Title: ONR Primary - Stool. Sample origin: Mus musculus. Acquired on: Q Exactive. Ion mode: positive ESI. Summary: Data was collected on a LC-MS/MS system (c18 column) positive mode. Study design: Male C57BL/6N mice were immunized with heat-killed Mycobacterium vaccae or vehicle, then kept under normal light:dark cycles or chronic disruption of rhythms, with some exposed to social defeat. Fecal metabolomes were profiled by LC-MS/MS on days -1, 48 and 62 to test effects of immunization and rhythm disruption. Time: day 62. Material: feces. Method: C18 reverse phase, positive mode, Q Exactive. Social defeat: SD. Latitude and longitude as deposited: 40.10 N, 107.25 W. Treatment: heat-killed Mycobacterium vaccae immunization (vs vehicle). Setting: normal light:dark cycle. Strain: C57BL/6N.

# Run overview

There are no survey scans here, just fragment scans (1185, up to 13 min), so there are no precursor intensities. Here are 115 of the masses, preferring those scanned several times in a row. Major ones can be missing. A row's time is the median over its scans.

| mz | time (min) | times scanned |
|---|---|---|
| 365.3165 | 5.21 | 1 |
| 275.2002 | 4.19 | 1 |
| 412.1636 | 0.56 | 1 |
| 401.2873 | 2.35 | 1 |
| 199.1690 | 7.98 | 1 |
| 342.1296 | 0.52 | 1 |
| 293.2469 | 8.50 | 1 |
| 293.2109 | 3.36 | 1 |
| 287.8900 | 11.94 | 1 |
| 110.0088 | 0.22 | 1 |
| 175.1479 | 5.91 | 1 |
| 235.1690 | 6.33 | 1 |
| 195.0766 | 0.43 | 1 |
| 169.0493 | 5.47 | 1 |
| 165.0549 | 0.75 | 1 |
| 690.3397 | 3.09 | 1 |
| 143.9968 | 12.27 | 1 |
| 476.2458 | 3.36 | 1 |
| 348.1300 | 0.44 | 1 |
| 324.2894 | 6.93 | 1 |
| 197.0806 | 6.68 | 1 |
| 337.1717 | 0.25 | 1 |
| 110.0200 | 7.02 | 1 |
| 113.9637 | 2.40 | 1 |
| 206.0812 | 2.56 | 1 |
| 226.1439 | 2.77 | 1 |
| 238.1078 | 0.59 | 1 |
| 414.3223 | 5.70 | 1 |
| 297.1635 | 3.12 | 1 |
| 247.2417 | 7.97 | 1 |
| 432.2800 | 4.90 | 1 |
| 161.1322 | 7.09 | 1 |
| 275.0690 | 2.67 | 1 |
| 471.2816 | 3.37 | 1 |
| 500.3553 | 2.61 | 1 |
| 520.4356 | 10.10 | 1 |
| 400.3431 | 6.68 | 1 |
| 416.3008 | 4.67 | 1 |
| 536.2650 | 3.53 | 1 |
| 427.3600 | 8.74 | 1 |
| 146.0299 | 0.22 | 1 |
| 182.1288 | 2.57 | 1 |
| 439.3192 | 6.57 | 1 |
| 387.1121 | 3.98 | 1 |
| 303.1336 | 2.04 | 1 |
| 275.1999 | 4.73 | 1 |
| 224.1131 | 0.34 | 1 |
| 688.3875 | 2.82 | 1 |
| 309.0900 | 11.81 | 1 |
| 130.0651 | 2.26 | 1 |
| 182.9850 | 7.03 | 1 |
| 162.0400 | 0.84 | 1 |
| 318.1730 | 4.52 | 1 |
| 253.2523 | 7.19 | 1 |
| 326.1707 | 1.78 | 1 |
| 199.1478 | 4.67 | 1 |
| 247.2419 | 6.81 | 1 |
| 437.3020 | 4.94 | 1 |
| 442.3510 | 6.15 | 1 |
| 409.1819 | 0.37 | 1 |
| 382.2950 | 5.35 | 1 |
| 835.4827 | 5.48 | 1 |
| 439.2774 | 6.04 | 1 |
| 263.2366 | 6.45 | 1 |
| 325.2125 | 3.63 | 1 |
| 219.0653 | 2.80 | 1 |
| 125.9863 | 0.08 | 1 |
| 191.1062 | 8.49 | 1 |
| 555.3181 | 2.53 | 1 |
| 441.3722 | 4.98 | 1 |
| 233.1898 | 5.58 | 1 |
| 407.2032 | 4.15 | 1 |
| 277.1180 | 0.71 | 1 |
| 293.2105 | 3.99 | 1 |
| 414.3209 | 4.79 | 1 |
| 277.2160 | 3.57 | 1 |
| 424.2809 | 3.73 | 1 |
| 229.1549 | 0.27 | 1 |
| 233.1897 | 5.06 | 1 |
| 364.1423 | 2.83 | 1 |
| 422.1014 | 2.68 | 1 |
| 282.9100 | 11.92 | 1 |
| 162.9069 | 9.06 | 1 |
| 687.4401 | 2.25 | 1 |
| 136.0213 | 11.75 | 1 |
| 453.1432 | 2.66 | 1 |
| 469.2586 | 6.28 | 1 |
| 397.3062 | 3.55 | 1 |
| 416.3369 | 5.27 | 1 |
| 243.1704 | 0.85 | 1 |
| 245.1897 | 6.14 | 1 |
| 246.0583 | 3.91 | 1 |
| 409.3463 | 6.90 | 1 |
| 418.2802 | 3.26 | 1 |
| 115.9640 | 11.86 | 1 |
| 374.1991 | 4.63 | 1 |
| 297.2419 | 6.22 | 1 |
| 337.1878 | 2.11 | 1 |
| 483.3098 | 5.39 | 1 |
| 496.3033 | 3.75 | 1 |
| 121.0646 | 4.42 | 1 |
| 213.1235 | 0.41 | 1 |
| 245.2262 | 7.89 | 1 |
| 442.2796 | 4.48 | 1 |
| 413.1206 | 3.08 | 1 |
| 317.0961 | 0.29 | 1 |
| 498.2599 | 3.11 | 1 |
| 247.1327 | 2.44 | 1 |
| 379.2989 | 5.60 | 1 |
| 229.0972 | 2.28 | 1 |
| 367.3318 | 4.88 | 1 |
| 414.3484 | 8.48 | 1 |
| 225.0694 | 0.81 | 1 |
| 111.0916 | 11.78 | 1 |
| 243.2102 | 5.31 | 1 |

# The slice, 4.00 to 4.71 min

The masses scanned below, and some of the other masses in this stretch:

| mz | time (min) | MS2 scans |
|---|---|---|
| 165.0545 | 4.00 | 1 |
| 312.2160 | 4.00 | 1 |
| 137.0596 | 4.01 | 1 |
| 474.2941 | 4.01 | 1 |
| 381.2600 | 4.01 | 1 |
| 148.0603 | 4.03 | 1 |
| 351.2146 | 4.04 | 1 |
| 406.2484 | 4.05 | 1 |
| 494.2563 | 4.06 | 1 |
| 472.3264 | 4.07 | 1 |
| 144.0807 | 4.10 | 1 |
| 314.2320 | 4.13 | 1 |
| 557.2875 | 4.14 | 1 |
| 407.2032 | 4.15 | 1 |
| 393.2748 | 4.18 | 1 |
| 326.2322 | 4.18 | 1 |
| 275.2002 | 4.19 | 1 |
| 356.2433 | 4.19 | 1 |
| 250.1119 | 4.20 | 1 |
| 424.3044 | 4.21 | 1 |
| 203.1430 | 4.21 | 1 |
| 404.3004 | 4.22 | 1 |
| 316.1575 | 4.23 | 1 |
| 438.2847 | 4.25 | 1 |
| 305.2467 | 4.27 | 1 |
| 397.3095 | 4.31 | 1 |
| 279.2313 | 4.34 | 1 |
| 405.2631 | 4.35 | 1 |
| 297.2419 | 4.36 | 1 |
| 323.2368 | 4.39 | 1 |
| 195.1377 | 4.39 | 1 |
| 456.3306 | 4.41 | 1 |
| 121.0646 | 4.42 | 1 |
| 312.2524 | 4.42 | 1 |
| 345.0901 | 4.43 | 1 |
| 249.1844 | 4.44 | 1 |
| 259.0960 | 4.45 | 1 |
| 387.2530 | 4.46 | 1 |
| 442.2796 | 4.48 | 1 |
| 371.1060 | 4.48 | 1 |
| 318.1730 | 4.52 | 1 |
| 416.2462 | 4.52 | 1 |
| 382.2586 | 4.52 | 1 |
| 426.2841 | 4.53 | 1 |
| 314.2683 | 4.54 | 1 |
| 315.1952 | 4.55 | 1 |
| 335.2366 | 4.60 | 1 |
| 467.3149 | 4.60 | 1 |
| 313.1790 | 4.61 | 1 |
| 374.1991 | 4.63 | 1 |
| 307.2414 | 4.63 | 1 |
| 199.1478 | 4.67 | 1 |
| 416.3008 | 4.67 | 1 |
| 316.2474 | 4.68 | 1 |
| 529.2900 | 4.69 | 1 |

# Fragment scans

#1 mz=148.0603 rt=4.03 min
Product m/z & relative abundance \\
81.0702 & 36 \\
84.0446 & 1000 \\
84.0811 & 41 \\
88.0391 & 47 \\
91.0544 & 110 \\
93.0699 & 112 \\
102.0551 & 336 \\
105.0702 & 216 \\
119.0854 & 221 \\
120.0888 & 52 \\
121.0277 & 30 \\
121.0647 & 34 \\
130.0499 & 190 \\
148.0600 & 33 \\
[M+H]+ of C5H9NO4, probably glutamic acid, NC(CCC(=O)O)C(=O)O. (p = 0.87). Class: Carboxylic acids and derivatives.
Possible structures for C5H9NO4 [M+H]+ (probability):
glutamic acid, NC(CCC(=O)O)C(=O)O 0.87
something else 0.13
Peaks:
148.0600 = C5H10NO4+ precursor
130.0499 = C5H8NO3+ (H2O lost)
102.0551 = C4H8NO2+ (CH2O2 lost)
88.0391 = C3H6NO2+ (C2H4O2 lost)
84.0446 = C4H6NO+ (CH2O2 + H2O lost)

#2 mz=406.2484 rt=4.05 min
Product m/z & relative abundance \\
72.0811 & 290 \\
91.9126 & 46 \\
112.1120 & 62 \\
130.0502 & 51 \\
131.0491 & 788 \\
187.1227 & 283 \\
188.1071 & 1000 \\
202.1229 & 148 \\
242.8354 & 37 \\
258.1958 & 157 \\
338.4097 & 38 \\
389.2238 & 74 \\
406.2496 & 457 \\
Ion C25H32N3O2+, likely [M+H]+ of C25H31N3O2; structure open. (p = 0.98).
Possible structures for C25H31N3O2 [M+H]+ (probability):
Maytenine, O=C(C=Cc1ccccc1)NCCCCNCCCNC(=O)C=Cc1ccccc1 0.26
NCCCCN(CCCNC(=O)C=Cc1ccccc1)C(=O)C=Cc1ccccc1 (in silico) 0.07
something else 0.67
Peaks:
406.2496 = C25H32N3O2+ precursor
389.2238 = C25H29N2O2+ (NH3 lost)
258.1958 = C16H24N3+
202.1229 = C13H16NO+
188.1071 = C12H14NO+
187.1227 = C12H15N2+
131.0491 = C9H7O+
112.1120 = C7H14N+
72.0811 = C4H10N+

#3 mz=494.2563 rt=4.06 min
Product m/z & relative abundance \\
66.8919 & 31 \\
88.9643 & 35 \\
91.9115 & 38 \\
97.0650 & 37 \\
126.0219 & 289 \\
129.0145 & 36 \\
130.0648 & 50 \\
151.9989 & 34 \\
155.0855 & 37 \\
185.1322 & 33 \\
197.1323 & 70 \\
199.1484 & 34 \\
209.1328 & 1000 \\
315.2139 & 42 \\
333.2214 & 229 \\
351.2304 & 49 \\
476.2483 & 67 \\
The ion is C26H40NO6S+. (p = 0.96). Class: Steroids and steroid derivatives.
Peaks:
476.2483 = C26H38NO5S+ (H2O lost)
333.2214 = C24H29O+
315.2139 = C21H31S+
209.1328 = C16H17+
197.1323 = C15H17+
130.0648 = C9H8N+
126.0219 = C2H8NO3S+

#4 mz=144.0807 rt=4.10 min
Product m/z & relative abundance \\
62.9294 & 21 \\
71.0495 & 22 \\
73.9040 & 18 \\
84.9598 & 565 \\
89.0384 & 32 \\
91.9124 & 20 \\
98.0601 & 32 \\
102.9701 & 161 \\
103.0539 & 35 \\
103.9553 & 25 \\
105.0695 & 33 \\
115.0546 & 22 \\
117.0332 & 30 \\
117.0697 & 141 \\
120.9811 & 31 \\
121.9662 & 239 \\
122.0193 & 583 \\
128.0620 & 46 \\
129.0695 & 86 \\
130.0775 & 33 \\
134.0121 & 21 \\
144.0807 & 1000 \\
Best ion formula, uncertain: C10H10N+. The call may need more than this one scan. Much of the strong signal is not assigned to this ion.

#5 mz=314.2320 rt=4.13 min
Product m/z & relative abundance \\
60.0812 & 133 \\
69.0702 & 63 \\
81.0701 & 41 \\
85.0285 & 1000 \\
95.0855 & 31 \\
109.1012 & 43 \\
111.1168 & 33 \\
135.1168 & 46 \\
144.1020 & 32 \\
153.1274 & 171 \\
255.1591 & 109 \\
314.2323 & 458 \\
Fragments are those of a acylcarnitine. Mass fits CAR 10:1, C17H31NO4, as [M+H]+.
Peaks:
314.2323 = C17H32NO4+ precursor
255.1591 = C14H23O4+ (C3H9N lost)
153.1274 = C10H17O+
135.1168 = C10H15+
109.1012 = C8H13+
85.0285 = C4H5O2+
81.0701 = C6H9+
69.0702 = C5H9+
60.0812 = C3H10N+

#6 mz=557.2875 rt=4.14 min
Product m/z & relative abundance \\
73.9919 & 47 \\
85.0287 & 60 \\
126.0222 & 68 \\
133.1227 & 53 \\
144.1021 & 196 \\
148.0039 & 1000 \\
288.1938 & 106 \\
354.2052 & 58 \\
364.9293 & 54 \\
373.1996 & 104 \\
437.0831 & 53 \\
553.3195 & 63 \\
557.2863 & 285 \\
Best ion formula, uncertain: C25H46N2NaO8S+. Another ion of the same compound would help confirm this. (p = 0.73).
Peaks:
557.2863 = C25H46N2NaO8S+ precursor
354.2052 = C22H28NO3+
288.1938 = C16H27NNaO2+
144.1021 = C7H14NO2+
133.1227 = C7H17O2+
126.0222 = C2H8NO3S+
85.0287 = C4H5O2+

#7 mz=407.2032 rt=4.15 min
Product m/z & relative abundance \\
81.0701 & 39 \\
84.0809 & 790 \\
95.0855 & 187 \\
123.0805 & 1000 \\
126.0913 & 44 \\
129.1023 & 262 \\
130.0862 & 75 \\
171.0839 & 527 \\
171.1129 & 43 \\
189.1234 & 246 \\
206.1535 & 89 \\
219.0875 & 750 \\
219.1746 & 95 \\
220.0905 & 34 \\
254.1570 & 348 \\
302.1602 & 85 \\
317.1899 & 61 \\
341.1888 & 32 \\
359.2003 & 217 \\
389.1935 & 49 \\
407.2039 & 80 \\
Ion C18H35N2O4S2+, likely [M+H]+ of C18H34N2O4S2; structure open. (p = 0.93). Class: Carboxylic acids and derivatives.
Possible structures for C18H34N2O4S2 [M+H]+ (probability):
CSCCC(CCCCC(=O)NCCCCC(NC(C)=O)C(=O)O)SC (in silico) 0.12
something else 0.88
Peaks:
407.2039 = C18H35N2O4S2+ precursor
389.1935 = C18H33N2O3S2+ (H2O lost)
359.2003 = C17H31N2O4S+ (CH4S lost)
317.1899 = C15H29N2O3S+ (C3H6OS lost)
302.1602 = C15H28NOS2+
254.1570 = C14H24NOS+
219.1746 = C15H23O+
219.0875 = C10H19OS2+
206.1535 = C13H20NO+
189.1234 = C8H17N2O3+
171.1129 = C8H15N2O2+
171.0839 = C9H15OS+
130.0862 = C6H12NO2+
129.1023 = C6H13N2O+
126.0913 = C7H12NO+
123.0805 = C8H11O+
95.0855 = C7H11+
84.0809 = C5H10N+

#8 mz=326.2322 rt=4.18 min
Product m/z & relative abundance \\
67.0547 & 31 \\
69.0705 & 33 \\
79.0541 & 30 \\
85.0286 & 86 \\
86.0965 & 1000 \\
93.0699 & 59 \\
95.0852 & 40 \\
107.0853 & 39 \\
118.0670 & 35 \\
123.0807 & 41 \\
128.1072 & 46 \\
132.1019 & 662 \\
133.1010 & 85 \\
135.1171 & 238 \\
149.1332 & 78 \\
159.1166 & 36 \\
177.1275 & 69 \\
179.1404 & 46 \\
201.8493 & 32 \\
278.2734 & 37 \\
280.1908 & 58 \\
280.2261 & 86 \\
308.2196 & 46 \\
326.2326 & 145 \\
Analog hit: FA 10:1 amide of leucine | [M+H]+ | delta +42.0106 | +C2H2O. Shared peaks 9, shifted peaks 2. Ion C18H32NO4+, neutral C18H31NO4. The link is tentative.
Peaks:
326.2326 = C18H32NO4+ precursor
280.2261 = C17H30NO2+ (CH2O2 lost)
177.1275 = C12H17O+
135.1171 = C10H15+
132.1019 = C6H14NO2+
128.1072 = C7H14NO+
123.0807 = C8H11O+
107.0853 = C8H11+
95.0852 = C7H11+
93.0699 = C7H9+
86.0965 = C5H12N+
79.0541 = C6H7+
69.0705 = C5H9+
67.0547 = C5H7+

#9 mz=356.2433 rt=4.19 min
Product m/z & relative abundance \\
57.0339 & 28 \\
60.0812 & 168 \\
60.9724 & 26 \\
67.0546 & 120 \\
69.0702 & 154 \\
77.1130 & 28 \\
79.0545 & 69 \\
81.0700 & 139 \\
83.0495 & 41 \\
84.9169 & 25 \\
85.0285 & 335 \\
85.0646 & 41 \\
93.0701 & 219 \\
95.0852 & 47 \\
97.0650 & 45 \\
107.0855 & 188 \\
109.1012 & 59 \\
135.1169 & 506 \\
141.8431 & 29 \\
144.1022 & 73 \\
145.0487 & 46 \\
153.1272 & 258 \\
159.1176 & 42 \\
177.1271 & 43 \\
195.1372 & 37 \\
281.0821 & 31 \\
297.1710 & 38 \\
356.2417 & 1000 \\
Level 3: CAR 12:2;O | C19H33NO5 | [M+H]+.
Peaks:
356.2417 = C19H34NO5+ precursor
297.1710 = C16H25O5+ (C3H9N lost)
195.1372 = C12H19O2+
177.1271 = C12H17O+
159.1176 = C12H15+
153.1272 = C10H17O+
145.0487 = C6H9O4+
144.1022 = C7H14NO2+
135.1169 = C10H15+
109.1012 = C8H13+
107.0855 = C8H11+
97.0650 = C6H9O+
95.0852 = C7H11+
93.0701 = C7H9+
85.0646 = C5H9O+
85.0285 = C4H5O2+
83.0495 = C5H7O+
81.0700 = C6H9+
79.0545 = C6H7+
69.0702 = C5H9+
67.0546 = C5H7+
60.0812 = C3H10N+
57.0339 = C3H5O+

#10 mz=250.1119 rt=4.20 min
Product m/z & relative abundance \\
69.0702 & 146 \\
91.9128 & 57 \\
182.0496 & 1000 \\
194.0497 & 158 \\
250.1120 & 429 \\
Ion C11H16N5S+, likely [M+H]+ of C11H15N5S; structure open. (p = 0.97).
Possible structures for C11H15N5S [M+H]+ (probability):
N-(3-methylbut-2-enyl)-2-methylsulfanyl-7H-purin-6-amine, CSc1nc(NCC=C(C)C)c2[nH]cnc2n1 0.22
something else 0.78
Peaks:
250.1120 = C11H16N5S+ precursor
194.0497 = C7H8N5S+ (C4H8 lost)
182.0496 = C6H8N5S+ (C5H8 lost)
69.0702 = C5H9+

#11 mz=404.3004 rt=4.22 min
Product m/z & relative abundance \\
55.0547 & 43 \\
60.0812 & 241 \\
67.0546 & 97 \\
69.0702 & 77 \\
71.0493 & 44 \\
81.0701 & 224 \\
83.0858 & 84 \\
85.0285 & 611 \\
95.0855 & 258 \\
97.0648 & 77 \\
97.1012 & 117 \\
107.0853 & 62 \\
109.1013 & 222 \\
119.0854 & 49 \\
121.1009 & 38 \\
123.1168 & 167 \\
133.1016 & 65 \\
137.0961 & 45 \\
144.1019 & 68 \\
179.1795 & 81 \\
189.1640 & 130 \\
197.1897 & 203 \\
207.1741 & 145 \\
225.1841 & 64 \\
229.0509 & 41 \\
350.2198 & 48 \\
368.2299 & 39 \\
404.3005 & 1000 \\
Lipid: CAR 14:0;O2 (C21H41NO6, [M+H]+). The places of the oxygens and of any double bond are not determined.
Peaks:
404.3005 = C21H42NO6+ precursor
225.1841 = C14H25O2+
207.1741 = C14H23O+
197.1897 = C13H25O+
189.1640 = C14H21+
179.1795 = C13H23+
144.1019 = C7H14NO2+
137.0961 = C9H13O+
133.1016 = C10H13+
123.1168 = C9H15+
121.1009 = C9H13+
119.0854 = C9H11+
109.1013 = C8H13+
107.0853 = C8H11+
97.1012 = C7H13+
97.0648 = C6H9O+
95.0855 = C7H11+
85.0285 = C4H5O2+
83.0858 = C6H11+
81.0701 = C6H9+
71.0493 = C4H7O+
69.0702 = C5H9+
67.0546 = C5H7+
60.0812 = C3H10N+
55.0547 = C4H7+

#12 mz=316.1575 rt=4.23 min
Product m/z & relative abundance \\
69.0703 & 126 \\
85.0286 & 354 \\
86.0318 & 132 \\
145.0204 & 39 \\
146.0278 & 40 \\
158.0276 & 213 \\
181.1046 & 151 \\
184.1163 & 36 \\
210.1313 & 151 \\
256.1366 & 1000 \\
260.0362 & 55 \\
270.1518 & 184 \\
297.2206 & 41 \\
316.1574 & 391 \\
Best ion formula, uncertain: C15H26NO4S+. A better scan would help confirm this. (p = 0.76).
Peaks:
316.1574 = C15H26NO4S+ precursor
270.1518 = C14H24NO2S+ (CH2O2 lost)
256.1366 = C13H22NO2S+ (C2H4O2 lost)
210.1313 = C12H20NS+
181.1046 = C11H17S+
158.0276 = C6H8NO2S+
85.0286 = C4H5O2+
69.0703 = C5H9+

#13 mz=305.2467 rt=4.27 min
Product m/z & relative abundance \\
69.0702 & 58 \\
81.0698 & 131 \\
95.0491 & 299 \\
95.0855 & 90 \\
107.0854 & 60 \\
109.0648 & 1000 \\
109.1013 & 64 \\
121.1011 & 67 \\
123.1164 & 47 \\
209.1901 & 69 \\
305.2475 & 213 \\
Best ion formula, uncertain: C20H33O2+. (p = 0.85).
Peaks:
305.2475 = C20H33O2+ precursor
209.1901 = C14H25O+ (C6H8O lost)
123.1164 = C9H15+
121.1011 = C9H13+
109.1013 = C8H13+
109.0648 = C7H9O+
107.0854 = C8H11+
95.0855 = C7H11+
95.0491 = C6H7O+
81.0698 = C6H9+
69.0702 = C5H9+

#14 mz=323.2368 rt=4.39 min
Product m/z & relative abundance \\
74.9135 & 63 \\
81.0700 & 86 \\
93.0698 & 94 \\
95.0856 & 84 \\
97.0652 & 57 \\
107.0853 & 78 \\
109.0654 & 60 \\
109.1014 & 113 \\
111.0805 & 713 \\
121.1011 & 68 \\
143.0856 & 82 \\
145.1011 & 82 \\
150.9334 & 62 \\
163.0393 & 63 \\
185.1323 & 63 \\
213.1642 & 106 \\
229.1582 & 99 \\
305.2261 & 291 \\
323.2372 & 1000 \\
Best ion formula, uncertain: C23H31O+. (p = 0.83).
Peaks:
323.2372 = C23H31O+ precursor
305.2261 = C23H29+ (H2O lost)
229.1582 = C16H21O+ (C7H10 lost)
213.1642 = C16H21+
185.1323 = C14H17+
145.1011 = C11H13+
143.0856 = C11H11+
121.1011 = C9H13+
111.0805 = C7H11O+
109.1014 = C8H13+
109.0654 = C7H9O+
107.0853 = C8H11+
97.0652 = C6H9O+
95.0856 = C7H11+
93.0698 = C7H9+
81.0700 = C6H9+

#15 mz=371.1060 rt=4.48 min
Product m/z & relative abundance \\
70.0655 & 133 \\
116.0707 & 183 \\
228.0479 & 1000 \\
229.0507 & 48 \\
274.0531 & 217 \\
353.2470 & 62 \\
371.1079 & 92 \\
The ion is C19H19N2O4S+. (p = 0.97). Class: Carboxylic acids and derivatives.
Peaks:
371.1079 = C19H19N2O4S+ precursor
274.0531 = C14H12NO3S+ (C5H7NO lost)
228.0479 = C13H10NOS+
116.0707 = C5H10NO2+
70.0655 = C4H8N+

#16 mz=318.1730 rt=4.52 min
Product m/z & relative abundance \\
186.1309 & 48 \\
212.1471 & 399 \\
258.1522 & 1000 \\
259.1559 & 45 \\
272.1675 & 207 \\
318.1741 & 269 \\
Ion C15H28NO4S+, likely [M+H]+ of C15H27NO4S; structure open. (p = 0.82). Class: Carboxylic acids and derivatives.
Peaks:
318.1741 = C15H28NO4S+ precursor
272.1675 = C14H26NO2S+ (CH2O2 lost)
258.1522 = C13H24NO2S+ (C2H4O2 lost)
212.1471 = C12H22NS+
186.1309 = C10H20NS+

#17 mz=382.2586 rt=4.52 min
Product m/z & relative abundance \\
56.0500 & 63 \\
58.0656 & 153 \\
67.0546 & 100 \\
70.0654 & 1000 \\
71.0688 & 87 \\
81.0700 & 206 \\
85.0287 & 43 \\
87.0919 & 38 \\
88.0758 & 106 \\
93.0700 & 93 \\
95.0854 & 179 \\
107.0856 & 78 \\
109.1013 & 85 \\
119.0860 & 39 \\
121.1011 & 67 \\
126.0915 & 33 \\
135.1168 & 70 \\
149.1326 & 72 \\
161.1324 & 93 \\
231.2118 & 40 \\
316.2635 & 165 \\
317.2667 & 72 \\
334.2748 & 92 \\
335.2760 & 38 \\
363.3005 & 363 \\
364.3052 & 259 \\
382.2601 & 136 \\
Best ion formula, uncertain: C21H36NO5+. (p = 0.68).
Possible structures for C21H32O5 [M+NH4]+ (probability):
C=C1CCC2C(C)(CO)C(O)CCC2(C)C1CC=C1C(=O)OCC1OC 0.20
Aulacocarpine a, COC(=O)C(=CCC1C2(CCC3C(C)(C)C(O)CCC13C)CO2)C1CO1 0.06
C=C1CCC2C(C)(CCC(C)(O)C2(C)CO)C1CC=C1C(=O)OCC1O 0.04
C=C1CCC2C(C)(CO)C(O)CCC2(C)C1CCC=C1C(=O)OCC1O 0.04
something else 0.66
Peaks:
382.2601 = C21H36NO5+ precursor
161.1324 = C12H17+
149.1326 = C11H17+
135.1168 = C10H15+
121.1011 = C9H13+
109.1013 = C8H13+
107.0856 = C8H11+
95.0854 = C7H11+
93.0700 = C7H9+
88.0758 = C4H10NO+
85.0287 = C4H5O2+
81.0700 = C6H9+
70.0654 = C4H8N+
67.0546 = C5H7+
58.0656 = C3H8N+
56.0500 = C3H6N+

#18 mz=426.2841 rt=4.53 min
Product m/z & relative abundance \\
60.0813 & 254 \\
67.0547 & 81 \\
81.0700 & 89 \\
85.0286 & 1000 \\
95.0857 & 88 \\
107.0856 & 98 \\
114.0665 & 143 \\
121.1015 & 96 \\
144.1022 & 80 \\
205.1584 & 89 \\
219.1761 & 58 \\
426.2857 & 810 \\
Lipid: CAR 16:3;O2 (C23H39NO6, [M+H]+).
Peaks:
426.2857 = C23H40NO6+ precursor
205.1584 = C14H21O+
144.1022 = C7H14NO2+
121.1015 = C9H13+
107.0856 = C8H11+
95.0857 = C7H11+
85.0286 = C4H5O2+
81.0700 = C6H9+
67.0547 = C5H7+
60.0813 = C3H10N+

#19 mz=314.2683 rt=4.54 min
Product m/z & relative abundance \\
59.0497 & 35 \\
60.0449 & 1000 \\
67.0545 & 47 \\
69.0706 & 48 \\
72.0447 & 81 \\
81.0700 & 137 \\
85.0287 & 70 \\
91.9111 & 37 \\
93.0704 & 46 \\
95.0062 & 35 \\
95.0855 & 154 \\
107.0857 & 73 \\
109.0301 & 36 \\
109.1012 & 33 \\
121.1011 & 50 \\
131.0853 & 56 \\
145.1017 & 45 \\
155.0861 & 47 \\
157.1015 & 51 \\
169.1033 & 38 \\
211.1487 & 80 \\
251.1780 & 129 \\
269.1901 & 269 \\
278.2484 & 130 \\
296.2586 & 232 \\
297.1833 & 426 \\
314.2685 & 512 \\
The ion is C18H36NO3+. (p = 1.00).
Possible structures for C18H35NO3 [M+H]+ (probability):
12-[5-hydroxy-6-(hydroxymethyl)piperidin-2-yl]dodecan-2-one, CC(=O)CCCCCCCCCCC1CCC(O)C(CO)N1 0.14
Prosopinine, CCC(=O)CCCCCCCCCC1CCC(O)C(CO)N1 0.09
12-[5-hydroxy-6-(hydroxymethyl)piperidin-2-yl]dodecan-6-one, CCCCCC(=O)CCCCCCC1CCC(O)C(CO)N1 0.04
something else 0.73
Peaks:
314.2685 = C18H36NO3+ precursor
296.2586 = C18H34NO2+ (H2O lost)
278.2484 = C18H32NO+ (2 H2O lost)
157.1015 = C12H13+
145.1017 = C11H13+
131.0853 = C10H11+
121.1011 = C9H13+
107.0857 = C8H11+
95.0855 = C7H11+
93.0704 = C7H9+
85.0287 = C4H5O2+
81.0700 = C6H9+
72.0447 = C3H6NO+
69.0706 = C5H9+
67.0545 = C5H7+
60.0449 = C2H6NO+

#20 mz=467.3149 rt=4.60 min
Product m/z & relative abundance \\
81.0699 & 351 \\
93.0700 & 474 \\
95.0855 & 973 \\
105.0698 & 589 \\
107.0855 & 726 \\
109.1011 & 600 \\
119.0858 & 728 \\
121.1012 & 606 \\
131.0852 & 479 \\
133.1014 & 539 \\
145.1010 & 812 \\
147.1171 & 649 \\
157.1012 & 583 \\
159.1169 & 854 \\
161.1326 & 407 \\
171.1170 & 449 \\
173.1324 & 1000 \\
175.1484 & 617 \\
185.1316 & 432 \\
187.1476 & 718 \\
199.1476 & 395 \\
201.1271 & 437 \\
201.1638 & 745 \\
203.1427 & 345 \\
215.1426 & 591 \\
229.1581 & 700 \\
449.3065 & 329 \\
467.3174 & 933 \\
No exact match. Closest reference: Asiatic Acid, CC1CCC2(C(=O)O)CCC3(C)C(=CCC4C5(C)CC(O)C(O)C(C)(CO)C5CCC43C)C2C1C ([M+H-H2O]+ 471.3469), shifted by -4.0313 (-H4). (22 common, 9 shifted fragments) That gives C30H43O4+. The scaffold is a hypothesis.
Peaks:
467.3174 = C30H43O4+ precursor
449.3065 = C30H41O3+ (H2O lost)
215.1426 = C15H19O+
201.1638 = C15H21+
201.1271 = C14H17O+
199.1476 = C15H19+
187.1476 = C14H19+
185.1316 = C14H17+
175.1484 = C13H19+
173.1324 = C13H17+
171.1170 = C13H15+
161.1326 = C12H17+
159.1169 = C12H15+
157.1012 = C12H13+
147.1171 = C11H15+
145.1010 = C11H13+
133.1014 = C10H13+
131.0852 = C10H11+
121.1012 = C9H13+
119.0858 = C9H11+
109.1011 = C8H13+
107.0855 = C8H11+
105.0698 = C8H9+
95.0855 = C7H11+
93.0700 = C7H9+
81.0699 = C6H9+

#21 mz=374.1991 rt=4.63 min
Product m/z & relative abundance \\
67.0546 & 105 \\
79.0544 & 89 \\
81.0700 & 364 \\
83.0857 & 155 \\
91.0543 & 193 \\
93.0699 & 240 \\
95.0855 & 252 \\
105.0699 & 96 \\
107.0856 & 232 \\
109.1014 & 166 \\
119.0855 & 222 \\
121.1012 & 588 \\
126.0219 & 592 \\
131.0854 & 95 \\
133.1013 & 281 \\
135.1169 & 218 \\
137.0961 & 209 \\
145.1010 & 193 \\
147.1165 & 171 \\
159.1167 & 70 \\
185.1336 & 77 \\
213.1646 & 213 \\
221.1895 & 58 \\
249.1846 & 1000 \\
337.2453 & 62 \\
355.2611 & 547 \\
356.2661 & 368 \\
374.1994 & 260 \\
By mass alone: 159.1167 C12H15+, 147.1165 C11H15+, 145.1010 C11H13+, 137.0961 C9H13O+, 135.1169 C10H15+, 133.1013 C10H13+, 131.0854 C10H11+, 121.1012 C9H13+, 119.0855 C9H11+, 109.1014 C8H13+, 107.0856 C8H11+, 105.0699 C8H9+, 95.0855 C7H11+, 93.0699 C7H9+, 91.0543 C7H7+, 83.0857 C6H11+, 81.0700 C6H9+, 79.0544 C6H7+, 67.0546 C5H7+. Formula candidates: C21H29ClN3O+, score 0.42. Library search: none.

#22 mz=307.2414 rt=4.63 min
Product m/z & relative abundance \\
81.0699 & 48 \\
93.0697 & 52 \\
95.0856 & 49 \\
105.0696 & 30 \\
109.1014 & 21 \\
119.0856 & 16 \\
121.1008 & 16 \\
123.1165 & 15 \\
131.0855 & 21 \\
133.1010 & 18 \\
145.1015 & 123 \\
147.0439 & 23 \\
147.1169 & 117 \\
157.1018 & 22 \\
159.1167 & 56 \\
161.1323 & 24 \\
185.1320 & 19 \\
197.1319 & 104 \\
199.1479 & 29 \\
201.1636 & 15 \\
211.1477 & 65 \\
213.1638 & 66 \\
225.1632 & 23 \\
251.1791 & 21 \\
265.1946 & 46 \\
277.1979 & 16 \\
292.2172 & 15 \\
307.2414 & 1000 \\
The ion is C23H31+. Another ion of the same compound would help confirm this. (p = 0.91).
Peaks:
307.2414 = C23H31+ precursor
265.1946 = C20H25+ (C3H6 lost)
251.1791 = C19H23+ (C4H8 lost)
225.1632 = C17H21+ (C6H10 lost)
213.1638 = C16H21+ (C7H10 lost)
211.1477 = C16H19+ (C7H12 lost)
201.1636 = C15H21+
199.1479 = C15H19+
197.1319 = C15H17+
185.1320 = C14H17+
161.1323 = C12H17+
159.1167 = C12H15+
157.1018 = C12H13+
147.1169 = C11H15+
145.1015 = C11H13+
133.1010 = C10H13+
131.0855 = C10H11+
123.1165 = C9H15+
121.1008 = C9H13+
119.0856 = C9H11+
109.1014 = C8H13+
105.0696 = C8H9+
95.0856 = C7H11+
93.0697 = C7H9+
81.0699 = C6H9+

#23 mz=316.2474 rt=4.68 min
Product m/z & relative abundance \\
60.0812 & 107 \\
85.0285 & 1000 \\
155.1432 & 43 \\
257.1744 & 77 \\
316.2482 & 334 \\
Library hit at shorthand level: CAR 10:0 | C17H33NO4 | [M+H]+. The spectrum gives chain length, not branching or attachment site. (acylcarnitine).
Peaks:
316.2482 = C17H34NO4+ precursor
257.1744 = C14H25O4+ (C3H9N lost)
155.1432 = C10H19O+
85.0285 = C4H5O2+
60.0812 = C3H10N+

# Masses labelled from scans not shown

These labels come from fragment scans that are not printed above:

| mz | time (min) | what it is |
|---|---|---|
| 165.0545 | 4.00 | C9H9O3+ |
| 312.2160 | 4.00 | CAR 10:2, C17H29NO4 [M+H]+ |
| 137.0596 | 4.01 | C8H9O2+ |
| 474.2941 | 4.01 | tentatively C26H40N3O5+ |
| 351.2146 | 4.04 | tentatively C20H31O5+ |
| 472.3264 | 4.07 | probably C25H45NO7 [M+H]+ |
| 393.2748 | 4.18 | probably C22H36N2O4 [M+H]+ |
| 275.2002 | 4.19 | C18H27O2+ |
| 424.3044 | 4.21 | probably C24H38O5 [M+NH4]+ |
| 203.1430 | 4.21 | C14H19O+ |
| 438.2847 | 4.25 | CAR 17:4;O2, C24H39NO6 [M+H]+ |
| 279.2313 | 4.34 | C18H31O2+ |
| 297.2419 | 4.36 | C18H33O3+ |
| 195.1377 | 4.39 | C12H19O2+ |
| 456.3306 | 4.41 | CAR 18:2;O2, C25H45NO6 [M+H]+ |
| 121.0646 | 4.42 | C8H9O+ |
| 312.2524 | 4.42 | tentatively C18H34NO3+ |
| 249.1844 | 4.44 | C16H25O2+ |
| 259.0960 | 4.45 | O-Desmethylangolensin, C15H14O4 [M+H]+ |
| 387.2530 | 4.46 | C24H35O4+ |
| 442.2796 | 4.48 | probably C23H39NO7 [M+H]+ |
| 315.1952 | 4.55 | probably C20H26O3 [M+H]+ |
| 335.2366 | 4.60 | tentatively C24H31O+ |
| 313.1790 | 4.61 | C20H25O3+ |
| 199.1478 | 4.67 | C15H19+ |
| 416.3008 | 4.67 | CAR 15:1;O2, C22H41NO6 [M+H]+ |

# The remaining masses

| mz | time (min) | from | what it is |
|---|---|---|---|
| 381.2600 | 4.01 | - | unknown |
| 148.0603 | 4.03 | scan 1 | likely glutamic acid, C5H9NO4 [M+H]+ |
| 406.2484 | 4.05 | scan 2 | probably C25H31N3O2 [M+H]+ |
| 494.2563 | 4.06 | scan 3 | C26H40NO6S+ |
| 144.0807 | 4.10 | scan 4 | tentatively C10H10N+ (the spectrum may be mixed) |
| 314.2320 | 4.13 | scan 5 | CAR 10:1, C17H31NO4 [M+H]+ |
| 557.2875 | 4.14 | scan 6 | tentatively C25H46N2NaO8S+ |
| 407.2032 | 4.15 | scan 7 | probably C18H34N2O4S2 [M+H]+ |
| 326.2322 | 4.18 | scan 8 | probably C18H31NO4 [M+H]+ |
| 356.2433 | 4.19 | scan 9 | CAR 12:2;O, C19H33NO5 [M+H]+ |
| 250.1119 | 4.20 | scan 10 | probably C11H15N5S [M+H]+ |
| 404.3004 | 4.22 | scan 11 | CAR 14:0;O2, C21H41NO6 [M+H]+ |
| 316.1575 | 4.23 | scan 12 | tentatively C15H26NO4S+ |
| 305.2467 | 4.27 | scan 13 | tentatively C20H33O2+ |
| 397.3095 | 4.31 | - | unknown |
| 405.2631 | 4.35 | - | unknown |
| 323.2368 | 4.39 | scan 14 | tentatively C23H31O+ |
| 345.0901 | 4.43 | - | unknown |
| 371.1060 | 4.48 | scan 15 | C19H19N2O4S+ |
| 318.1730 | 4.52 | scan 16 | probably C15H27NO4S [M+H]+ |
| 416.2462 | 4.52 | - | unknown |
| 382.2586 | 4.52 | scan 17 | tentatively C21H36NO5+ |
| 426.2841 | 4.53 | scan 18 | CAR 16:3;O2, C23H39NO6 [M+H]+ |
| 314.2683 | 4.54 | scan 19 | C18H36NO3+ |
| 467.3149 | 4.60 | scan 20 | C30H43O4+ |
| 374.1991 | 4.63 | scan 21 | unknown |
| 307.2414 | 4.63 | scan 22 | probably C23H31+ |
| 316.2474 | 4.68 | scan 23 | putatively CAR 10:0, C17H33NO4 [M+H]+ |
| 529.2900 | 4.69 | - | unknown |